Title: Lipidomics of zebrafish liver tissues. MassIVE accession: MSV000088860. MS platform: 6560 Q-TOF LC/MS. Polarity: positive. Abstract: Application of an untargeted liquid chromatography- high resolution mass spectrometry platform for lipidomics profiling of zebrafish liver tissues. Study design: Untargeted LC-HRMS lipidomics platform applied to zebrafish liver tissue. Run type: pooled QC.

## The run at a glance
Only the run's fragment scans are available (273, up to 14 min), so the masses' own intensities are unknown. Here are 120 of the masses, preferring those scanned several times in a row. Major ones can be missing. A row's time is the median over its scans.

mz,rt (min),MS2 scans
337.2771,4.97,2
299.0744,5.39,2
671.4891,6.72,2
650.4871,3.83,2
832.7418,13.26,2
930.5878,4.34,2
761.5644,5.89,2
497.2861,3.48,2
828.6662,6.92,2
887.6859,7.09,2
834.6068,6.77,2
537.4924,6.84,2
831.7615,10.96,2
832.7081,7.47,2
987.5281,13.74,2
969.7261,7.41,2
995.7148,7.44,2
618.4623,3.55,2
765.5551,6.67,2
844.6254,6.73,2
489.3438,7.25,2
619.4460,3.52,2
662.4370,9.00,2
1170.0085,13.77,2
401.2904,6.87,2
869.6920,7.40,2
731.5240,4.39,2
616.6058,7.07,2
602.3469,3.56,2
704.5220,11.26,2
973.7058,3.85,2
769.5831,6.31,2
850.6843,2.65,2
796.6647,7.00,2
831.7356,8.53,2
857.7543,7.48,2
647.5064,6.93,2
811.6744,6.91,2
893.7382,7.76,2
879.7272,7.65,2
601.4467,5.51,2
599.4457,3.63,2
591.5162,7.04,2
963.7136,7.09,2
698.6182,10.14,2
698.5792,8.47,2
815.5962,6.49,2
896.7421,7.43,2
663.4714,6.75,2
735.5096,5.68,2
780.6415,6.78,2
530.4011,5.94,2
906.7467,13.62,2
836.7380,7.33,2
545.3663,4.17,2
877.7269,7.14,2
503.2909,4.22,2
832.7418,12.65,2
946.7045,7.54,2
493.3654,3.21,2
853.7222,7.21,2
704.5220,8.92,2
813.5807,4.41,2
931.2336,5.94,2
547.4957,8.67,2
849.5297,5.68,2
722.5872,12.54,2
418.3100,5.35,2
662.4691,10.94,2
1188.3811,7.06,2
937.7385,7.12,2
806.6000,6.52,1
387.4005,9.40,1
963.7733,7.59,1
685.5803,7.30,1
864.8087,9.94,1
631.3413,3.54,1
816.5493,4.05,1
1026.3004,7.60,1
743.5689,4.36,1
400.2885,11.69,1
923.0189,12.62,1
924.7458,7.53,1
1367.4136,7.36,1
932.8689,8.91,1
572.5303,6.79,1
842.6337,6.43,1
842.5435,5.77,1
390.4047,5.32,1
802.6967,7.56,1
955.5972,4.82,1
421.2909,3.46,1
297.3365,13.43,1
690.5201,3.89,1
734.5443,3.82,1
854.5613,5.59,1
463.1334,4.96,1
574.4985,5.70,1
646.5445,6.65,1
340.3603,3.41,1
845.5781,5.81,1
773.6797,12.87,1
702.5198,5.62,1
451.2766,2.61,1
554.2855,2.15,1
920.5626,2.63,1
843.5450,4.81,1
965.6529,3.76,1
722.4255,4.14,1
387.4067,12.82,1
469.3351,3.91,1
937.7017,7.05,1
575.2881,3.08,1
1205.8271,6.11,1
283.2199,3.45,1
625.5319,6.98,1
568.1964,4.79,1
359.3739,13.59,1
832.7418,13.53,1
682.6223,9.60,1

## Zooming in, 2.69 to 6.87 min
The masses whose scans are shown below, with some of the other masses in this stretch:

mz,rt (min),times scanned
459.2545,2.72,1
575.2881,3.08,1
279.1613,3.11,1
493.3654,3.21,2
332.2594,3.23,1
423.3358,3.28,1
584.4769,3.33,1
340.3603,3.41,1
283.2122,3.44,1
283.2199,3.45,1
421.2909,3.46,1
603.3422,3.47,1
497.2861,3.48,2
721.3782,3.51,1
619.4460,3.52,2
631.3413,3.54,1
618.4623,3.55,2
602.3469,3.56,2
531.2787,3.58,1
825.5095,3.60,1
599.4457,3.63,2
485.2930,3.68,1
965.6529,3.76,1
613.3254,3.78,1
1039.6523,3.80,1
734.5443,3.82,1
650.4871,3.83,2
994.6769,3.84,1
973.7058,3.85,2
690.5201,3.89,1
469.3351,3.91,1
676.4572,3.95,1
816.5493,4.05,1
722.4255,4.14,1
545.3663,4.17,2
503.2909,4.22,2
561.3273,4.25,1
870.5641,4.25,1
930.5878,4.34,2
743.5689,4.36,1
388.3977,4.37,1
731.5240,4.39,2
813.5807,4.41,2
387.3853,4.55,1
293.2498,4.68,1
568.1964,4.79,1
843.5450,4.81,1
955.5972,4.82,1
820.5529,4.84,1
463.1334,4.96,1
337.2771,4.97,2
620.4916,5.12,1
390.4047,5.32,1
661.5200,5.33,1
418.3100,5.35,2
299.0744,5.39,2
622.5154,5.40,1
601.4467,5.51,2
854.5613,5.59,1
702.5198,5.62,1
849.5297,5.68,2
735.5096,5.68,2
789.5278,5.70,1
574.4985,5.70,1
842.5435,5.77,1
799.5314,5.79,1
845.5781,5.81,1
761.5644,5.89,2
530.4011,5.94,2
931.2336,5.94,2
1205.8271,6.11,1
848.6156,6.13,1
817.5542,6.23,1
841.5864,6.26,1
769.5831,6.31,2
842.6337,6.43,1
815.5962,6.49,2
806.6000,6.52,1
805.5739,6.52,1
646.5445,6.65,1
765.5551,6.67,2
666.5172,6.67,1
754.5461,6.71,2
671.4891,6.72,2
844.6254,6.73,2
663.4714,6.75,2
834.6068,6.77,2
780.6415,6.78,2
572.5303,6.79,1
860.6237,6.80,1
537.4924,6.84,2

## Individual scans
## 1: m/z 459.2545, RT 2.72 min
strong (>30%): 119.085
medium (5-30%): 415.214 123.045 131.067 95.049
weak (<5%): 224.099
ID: By mass alone: 123.045 C7H7O2+, 119.085 C9H11+.

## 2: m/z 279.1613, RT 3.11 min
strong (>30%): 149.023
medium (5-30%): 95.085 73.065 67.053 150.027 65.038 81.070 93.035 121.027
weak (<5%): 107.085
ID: [M+H]+ of C16H22O4. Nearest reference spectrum Dibutyl phthalate, CCCCOC(=O)c1ccccc1C(=O)OCCCC; the fit is partial, so an isomer is as likely. Alternative with the same formula: Diisobutyl phthalate (CC(C)COC(=O)c1ccccc1C(=O)OCC(C)C). (Benzenoids > Benzene and substituted derivatives).
Fragment ions:
- m/z 67.053 C5H7+
- m/z 81.070 C6H9+
- m/z 95.085 C7H11+
- m/z 149.023 C8H5O3+

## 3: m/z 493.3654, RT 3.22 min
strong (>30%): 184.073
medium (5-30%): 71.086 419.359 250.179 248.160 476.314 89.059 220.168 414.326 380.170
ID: Mass differences fit C2H2O3 to 419.359. By mass alone: 89.059 C4H9O2+, 71.086 C5H11+.

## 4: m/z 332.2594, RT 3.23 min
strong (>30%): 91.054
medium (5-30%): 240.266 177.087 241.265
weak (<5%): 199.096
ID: Ranked ion formulas (unconfirmed): C21H34NO2+ 0.10. By mass alone: 91.054 C7H7+. Possible markers: 91.054 (benzyl or tropylium).

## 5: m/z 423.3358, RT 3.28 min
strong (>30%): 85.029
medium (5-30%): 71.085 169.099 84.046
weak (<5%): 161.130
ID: Ranked ion formulas (unconfirmed): C22H47O7+ 0.23. By mass alone: 85.029 C4H5O2+, 71.085 C5H11+.

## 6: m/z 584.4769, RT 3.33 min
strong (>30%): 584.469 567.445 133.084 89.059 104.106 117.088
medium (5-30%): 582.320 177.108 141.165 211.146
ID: Best ion formula, uncertain: C30H66NO9+. This spectrum alone may not be enough to confirm it.

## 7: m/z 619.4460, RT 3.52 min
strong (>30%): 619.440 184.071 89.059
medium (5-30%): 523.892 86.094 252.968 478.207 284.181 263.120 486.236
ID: By mass alone: 89.059 C4H9O2+. Possible markers: 89.059 (polyethylene glycol unit).

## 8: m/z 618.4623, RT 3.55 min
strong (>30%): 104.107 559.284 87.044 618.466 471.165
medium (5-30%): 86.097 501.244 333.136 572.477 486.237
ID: By mass alone: 104.107 C5H14NO+, 87.044 C4H7O2+, 86.097 C5H12N+. Possible markers: 104.107 (choline), 86.097 (leucine or isoleucine immonium).

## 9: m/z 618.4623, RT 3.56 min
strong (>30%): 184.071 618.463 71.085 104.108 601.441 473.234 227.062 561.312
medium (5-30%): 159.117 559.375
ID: By mass alone: 159.117 C12H15+, 71.085 C5H11+.

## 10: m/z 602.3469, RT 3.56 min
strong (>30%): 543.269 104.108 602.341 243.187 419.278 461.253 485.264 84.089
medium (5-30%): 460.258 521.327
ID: Probably PC 20:1;O, C28H54NO9P, as [M+Na]+. Confidence 0.74.
Fragment ions:
- m/z 543.269 C25H45NaO9P+ (C3H9N lost)
- m/z 602.341 C28H54NNaO9P+ (precursor)

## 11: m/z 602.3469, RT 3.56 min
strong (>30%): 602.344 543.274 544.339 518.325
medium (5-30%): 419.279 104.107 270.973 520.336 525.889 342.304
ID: Best ion formula, uncertain: C28H54NNaO9P+. This scan alone may not settle the call. Confidence 0.72.
Fragment ions:
- m/z 104.107 C5H14NO+
- m/z 419.279 C25H39O5+
- m/z 518.325 C26H49NO7P+ (C2H5NaO2 lost)
- m/z 602.344 C28H54NNaO9P+ (precursor)

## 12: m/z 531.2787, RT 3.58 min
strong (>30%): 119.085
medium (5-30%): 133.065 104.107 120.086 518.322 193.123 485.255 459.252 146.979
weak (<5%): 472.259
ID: By mass alone: 119.085 C9H11+, 104.107 C5H14NO+. Possible markers: 104.107 (choline).

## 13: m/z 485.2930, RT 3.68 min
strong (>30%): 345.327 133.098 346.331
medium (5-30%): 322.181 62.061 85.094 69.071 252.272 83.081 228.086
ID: By mass alone: 69.071 C5H9+, 62.061 C2H8NO+.

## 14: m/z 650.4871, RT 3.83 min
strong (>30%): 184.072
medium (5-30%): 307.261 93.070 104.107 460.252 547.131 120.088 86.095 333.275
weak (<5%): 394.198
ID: By mass alone: 104.107 C5H14NO+, 93.070 C7H9+, 86.095 C5H12N+.

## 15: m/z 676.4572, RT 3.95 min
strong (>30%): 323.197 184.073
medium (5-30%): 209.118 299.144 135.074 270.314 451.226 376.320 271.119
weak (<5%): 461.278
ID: Best ion formula, uncertain: C35H67NO9P+. This scan alone may not settle the call. Confidence 0.79.
Fragment ions:
- m/z 184.073 C5H15NO4P+
- m/z 209.118 C12H17O3+
- m/z 270.314 C18H40N+
- m/z 271.119 C13H19O6+
- m/z 299.144 C22H19O+
- m/z 323.197 C15H32O5P+
- m/z 376.320 C24H42NO2+

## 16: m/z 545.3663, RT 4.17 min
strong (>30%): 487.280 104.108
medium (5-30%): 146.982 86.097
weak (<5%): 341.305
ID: By mass alone: 104.108 C5H14NO+, 86.097 C5H12N+. Possible markers: 104.108 (choline).

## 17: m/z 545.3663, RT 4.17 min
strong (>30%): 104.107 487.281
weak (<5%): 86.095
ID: Ranked ion formulas (unconfirmed): C28H53N2O6S+ 0.19. By mass alone: 104.107 C5H14NO+. Possible markers: 104.107 (choline).

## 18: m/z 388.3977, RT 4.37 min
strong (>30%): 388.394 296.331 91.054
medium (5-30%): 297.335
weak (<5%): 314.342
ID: N-Benzyldimethylstearyl ammonium, CCCCCCCCCCCCCCCCCC[N+](C)(C)Cc1ccccc1 or a close isomer (C27H50N, [M]+). Confidence 0.96.
Fragment ions:
- m/z 91.054 C7H7+
- m/z 296.331 C20H42N+ (C7H8 lost)
- m/z 388.394 C27H50N+ (precursor)

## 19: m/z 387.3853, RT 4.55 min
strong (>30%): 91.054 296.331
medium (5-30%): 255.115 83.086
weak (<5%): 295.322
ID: By mass alone: 91.054 C7H7+, 83.086 C6H11+. Possible markers: 91.054 (benzyl or tropylium).

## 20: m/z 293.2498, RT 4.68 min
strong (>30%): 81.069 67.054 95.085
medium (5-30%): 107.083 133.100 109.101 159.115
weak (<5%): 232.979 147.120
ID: Tentatively the lipid FA 18:3 methyl ester (C19H32O2, [M+H]+). Confidence 0.52.
Fragment ions:
- m/z 67.054 C5H7+
- m/z 81.069 C6H9+
- m/z 95.085 C7H11+
- m/z 109.101 C8H13+
- m/z 133.100 C10H13+

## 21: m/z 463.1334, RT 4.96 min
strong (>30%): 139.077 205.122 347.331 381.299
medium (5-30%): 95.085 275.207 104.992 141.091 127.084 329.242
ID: By mass alone: 141.091 C8H13O2+, 95.085 C7H11+.

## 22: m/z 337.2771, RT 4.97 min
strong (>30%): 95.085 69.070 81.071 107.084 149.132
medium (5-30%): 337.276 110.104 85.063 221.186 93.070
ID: Composition C21H37O3+; not identified further. Confidence 0.94.
Fragment ions:
- m/z 69.070 C5H9+
- m/z 81.071 C6H9+
- m/z 93.070 C7H9+
- m/z 95.085 C7H11+
- m/z 149.132 C11H17+
- m/z 337.276 C21H37O3+ (precursor)

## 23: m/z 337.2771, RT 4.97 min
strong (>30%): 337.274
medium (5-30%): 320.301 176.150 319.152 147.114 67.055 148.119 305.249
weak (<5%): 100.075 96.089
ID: Composition C21H37O3+; not identified further. This scan alone may not settle the call.

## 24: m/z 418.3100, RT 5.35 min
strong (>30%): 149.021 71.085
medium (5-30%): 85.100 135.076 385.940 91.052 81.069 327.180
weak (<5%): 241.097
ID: Ranked ion formulas (unconfirmed): C24H40N3O3+ 0.46. By mass alone: 85.100 C6H13+, 81.069 C6H9+, 71.085 C5H11+.

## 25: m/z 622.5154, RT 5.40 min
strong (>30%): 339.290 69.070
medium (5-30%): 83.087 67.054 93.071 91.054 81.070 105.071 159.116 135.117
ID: By mass alone: 159.116 C12H15+, 135.117 C10H15+, 105.071 C8H9+, 91.054 C7H7+, 81.070 C6H9+, 69.070 C5H9+, 67.054 C5H7+. Possible markers: 91.054 (benzyl or tropylium).

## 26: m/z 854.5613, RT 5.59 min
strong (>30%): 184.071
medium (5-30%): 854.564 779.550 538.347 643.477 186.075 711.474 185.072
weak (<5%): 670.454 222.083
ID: C46H81NO11P+; most likely C46H80NO11P as [M+H]+. No structure assigned.

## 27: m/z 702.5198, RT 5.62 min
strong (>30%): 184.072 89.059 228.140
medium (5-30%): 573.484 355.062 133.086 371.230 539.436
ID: By mass alone: 133.086 C6H13O3+, 89.059 C4H9O2+. Possible markers: 133.086 (polyethylene glycol unit), 89.059 (polyethylene glycol unit).

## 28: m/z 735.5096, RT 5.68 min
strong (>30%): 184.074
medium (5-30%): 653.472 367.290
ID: Tentatively the lipid SM 36:7;O3 (C41H71N2O7P, [M+H]+). Confidence 0.53.
Fragment ions:
- m/z 184.074 C5H15NO4P+

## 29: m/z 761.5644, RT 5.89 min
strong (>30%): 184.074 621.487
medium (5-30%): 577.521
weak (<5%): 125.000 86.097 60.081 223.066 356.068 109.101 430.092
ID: C44H78N2O6P+; most likely C44H77N2O6P as [M+H]+. No structure assigned. Confidence 0.82.
Fragment ions:
- m/z 60.081 C3H10N+
- m/z 86.097 C5H12N+
- m/z 125.000 C2H6O4P+

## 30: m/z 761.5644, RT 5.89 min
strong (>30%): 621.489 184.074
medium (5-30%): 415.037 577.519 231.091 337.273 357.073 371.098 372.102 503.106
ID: Best ion formula, uncertain: C44H78N2O6P+.

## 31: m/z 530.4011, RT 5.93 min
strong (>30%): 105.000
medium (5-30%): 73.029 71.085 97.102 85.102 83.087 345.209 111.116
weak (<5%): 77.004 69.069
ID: By mass alone: 73.029 C3H5O2+, 71.085 C5H11+.

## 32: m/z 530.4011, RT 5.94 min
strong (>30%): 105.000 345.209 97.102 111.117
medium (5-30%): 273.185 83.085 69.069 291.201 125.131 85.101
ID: By mass alone: 111.117 C8H15+, 97.102 C7H13+, 85.101 C6H13+, 83.085 C6H11+, 69.069 C5H9+.

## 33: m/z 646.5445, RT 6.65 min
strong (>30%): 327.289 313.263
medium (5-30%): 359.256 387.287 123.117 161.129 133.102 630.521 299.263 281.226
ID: Best ion formula, uncertain: C40H72NO5+.
Fragment ions:
- m/z 123.117 C9H15+
- m/z 281.226 C21H29+
- m/z 327.289 C20H39O3+
- m/z 359.256 C23H35O3+
- m/z 387.287 C25H39O3+
- m/z 630.521 C40H70O5+•

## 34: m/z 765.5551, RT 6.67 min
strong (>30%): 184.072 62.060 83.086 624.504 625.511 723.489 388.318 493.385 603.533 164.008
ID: By mass alone: 83.086 C6H11+, 62.060 C2H8NO+.

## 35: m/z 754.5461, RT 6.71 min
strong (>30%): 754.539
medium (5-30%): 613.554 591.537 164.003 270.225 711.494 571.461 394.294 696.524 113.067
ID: Tentatively the lipid PC 34:4 (C42H77NO8P, [M]+). Confidence 0.51.
Fragment ions:
- m/z 394.294 C23H40NO4+
- m/z 613.554 C41H73O3+
- m/z 711.494 C40H72O8P+ (C2H5N lost)
- m/z 754.539 C42H77NO8P+ (precursor)

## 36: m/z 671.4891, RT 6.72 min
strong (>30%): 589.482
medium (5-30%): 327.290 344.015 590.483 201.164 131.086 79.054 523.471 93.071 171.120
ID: By mass alone: 131.086 C10H11+, 93.071 C7H9+, 79.054 C6H7+.

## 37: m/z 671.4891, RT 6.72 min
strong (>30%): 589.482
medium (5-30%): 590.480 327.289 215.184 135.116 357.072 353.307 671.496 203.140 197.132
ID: By mass alone: 135.116 C10H15+.

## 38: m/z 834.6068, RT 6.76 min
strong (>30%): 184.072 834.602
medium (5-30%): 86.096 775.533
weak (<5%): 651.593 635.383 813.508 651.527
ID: C48H85NO8P+; most likely C48H84NO8P as [M+H]+. No structure assigned. Confidence 0.87. Class: Glycerophospholipids.
Fragment ions:
- m/z 86.096 C5H12N+
- m/z 651.593 C41H79O5+
- m/z 834.602 C48H85NO8P+ (precursor)

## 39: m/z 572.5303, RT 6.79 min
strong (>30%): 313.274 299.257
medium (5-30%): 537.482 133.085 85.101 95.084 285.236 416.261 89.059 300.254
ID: Lipid: DG 15:0_16:0 (C34H66O5, [M+NH4]+).
Fragment ions:
- m/z 85.101 C6H13+
- m/z 299.257 C18H35O3+
- m/z 300.254 C17H34NO3+
- m/z 313.274 C19H37O3+

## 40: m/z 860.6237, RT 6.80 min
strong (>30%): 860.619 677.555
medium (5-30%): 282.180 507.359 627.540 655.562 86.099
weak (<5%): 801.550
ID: C50H87NO8P+; most likely C50H87NO8P as [M]+. No structure assigned. Confidence 0.72. Class: Glycerophospholipids.
Fragment ions:
- m/z 507.359 C30H52O4P+
- m/z 655.562 C43H75O4+
- m/z 860.619 C50H87NO8P+ (precursor)

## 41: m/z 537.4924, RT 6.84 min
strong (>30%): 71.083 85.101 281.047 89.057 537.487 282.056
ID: Comes out with scan 39, and together they fit one molecule, C34H66O5, as [M+NH4]+ there and [M+H-H2O]+ here. That would make the ion C34H65O4+.

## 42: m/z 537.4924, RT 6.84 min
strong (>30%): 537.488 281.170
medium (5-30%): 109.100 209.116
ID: Elutes with scan 39, and the two masses fit one molecule, C34H66O5, as [M+NH4]+ there and [M+H-H2O]+ here. So this ion is probably C34H65O4+.
Fragment ions:
- m/z 109.100 C8H13+
- m/z 209.116 C12H17O3+
- m/z 537.488 C34H65O4+ (precursor)

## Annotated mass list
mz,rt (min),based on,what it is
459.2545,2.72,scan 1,unknown
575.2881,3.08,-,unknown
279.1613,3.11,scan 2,"tentatively Dibutyl phthalate or an isomer, C16H22O4 [M+H]+, usually a lab contaminant"
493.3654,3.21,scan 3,unknown
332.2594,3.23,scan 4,unknown
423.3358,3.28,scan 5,unknown
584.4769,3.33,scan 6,tentatively C30H66NO9+
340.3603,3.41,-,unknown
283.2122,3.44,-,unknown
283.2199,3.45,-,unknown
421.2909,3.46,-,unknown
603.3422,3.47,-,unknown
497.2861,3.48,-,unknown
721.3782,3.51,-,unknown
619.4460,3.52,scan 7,unknown
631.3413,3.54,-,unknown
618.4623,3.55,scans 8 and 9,unknown
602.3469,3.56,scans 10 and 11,"likely PC 20:1;O, C28H54NO9P [M+Na]+"
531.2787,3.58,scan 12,unknown
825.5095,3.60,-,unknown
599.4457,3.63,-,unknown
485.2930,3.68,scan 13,unknown
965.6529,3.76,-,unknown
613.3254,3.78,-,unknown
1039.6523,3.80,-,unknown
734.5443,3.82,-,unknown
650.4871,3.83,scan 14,unknown
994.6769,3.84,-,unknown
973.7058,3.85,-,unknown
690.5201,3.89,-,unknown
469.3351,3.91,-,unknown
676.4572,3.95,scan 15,tentatively C35H67NO9P+
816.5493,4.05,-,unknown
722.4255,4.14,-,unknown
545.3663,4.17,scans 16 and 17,unknown
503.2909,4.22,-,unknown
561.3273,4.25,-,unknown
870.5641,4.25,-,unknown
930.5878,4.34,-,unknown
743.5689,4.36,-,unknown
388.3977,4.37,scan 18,"N-Benzyldimethylstearyl ammonium or an isomer, C27H50N [M]+, usually a lab contaminant"
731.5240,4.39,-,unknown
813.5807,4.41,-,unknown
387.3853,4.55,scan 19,unknown
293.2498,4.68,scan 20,"tentatively FA 18:3 methyl ester, C19H32O2 [M+H]+"
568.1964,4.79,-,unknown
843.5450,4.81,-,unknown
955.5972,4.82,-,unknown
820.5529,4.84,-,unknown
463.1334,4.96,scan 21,unknown
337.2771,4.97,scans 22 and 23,C21H37O3+
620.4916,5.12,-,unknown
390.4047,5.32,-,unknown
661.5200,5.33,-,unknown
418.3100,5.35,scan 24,unknown
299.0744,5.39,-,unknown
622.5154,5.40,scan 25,unknown
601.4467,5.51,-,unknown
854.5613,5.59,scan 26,probably C46H80NO11P [M+H]+
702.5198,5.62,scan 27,unknown
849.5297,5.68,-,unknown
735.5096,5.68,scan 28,"tentatively SM 36:7;O3, C41H71N2O7P [M+H]+"
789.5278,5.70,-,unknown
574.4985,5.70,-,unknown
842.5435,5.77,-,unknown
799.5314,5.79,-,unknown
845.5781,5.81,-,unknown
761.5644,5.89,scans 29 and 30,probably C44H77N2O6P [M+H]+
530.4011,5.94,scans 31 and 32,unknown
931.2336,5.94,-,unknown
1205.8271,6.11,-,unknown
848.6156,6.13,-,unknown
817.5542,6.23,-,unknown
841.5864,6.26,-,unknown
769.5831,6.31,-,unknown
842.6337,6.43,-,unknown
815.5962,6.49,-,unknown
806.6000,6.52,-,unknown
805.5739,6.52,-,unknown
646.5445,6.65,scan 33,tentatively C40H72NO5+
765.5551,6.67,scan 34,unknown
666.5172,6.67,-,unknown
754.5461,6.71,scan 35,"tentatively PC 34:4, C42H77NO8P [M]+"
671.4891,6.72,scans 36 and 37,unknown
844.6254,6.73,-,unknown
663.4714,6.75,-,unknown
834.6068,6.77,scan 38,probably C48H84NO8P [M+H]+
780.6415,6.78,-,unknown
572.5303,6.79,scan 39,"DG 15:0_16:0, C34H66O5 [M+NH4]+"
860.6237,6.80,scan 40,probably C50H87NO8P [M]+
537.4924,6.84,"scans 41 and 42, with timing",probably [M+H-H2O]+ of the molecule that gives 572.5303 (DG 15:0_16:0)

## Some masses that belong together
- At 6.79 min, 2 masses probably come from one molecule, DG 15:0_16:0 (C34H66O5): 572.5303 [M+NH4]+ and 537.4924 [M+H-H2O]+.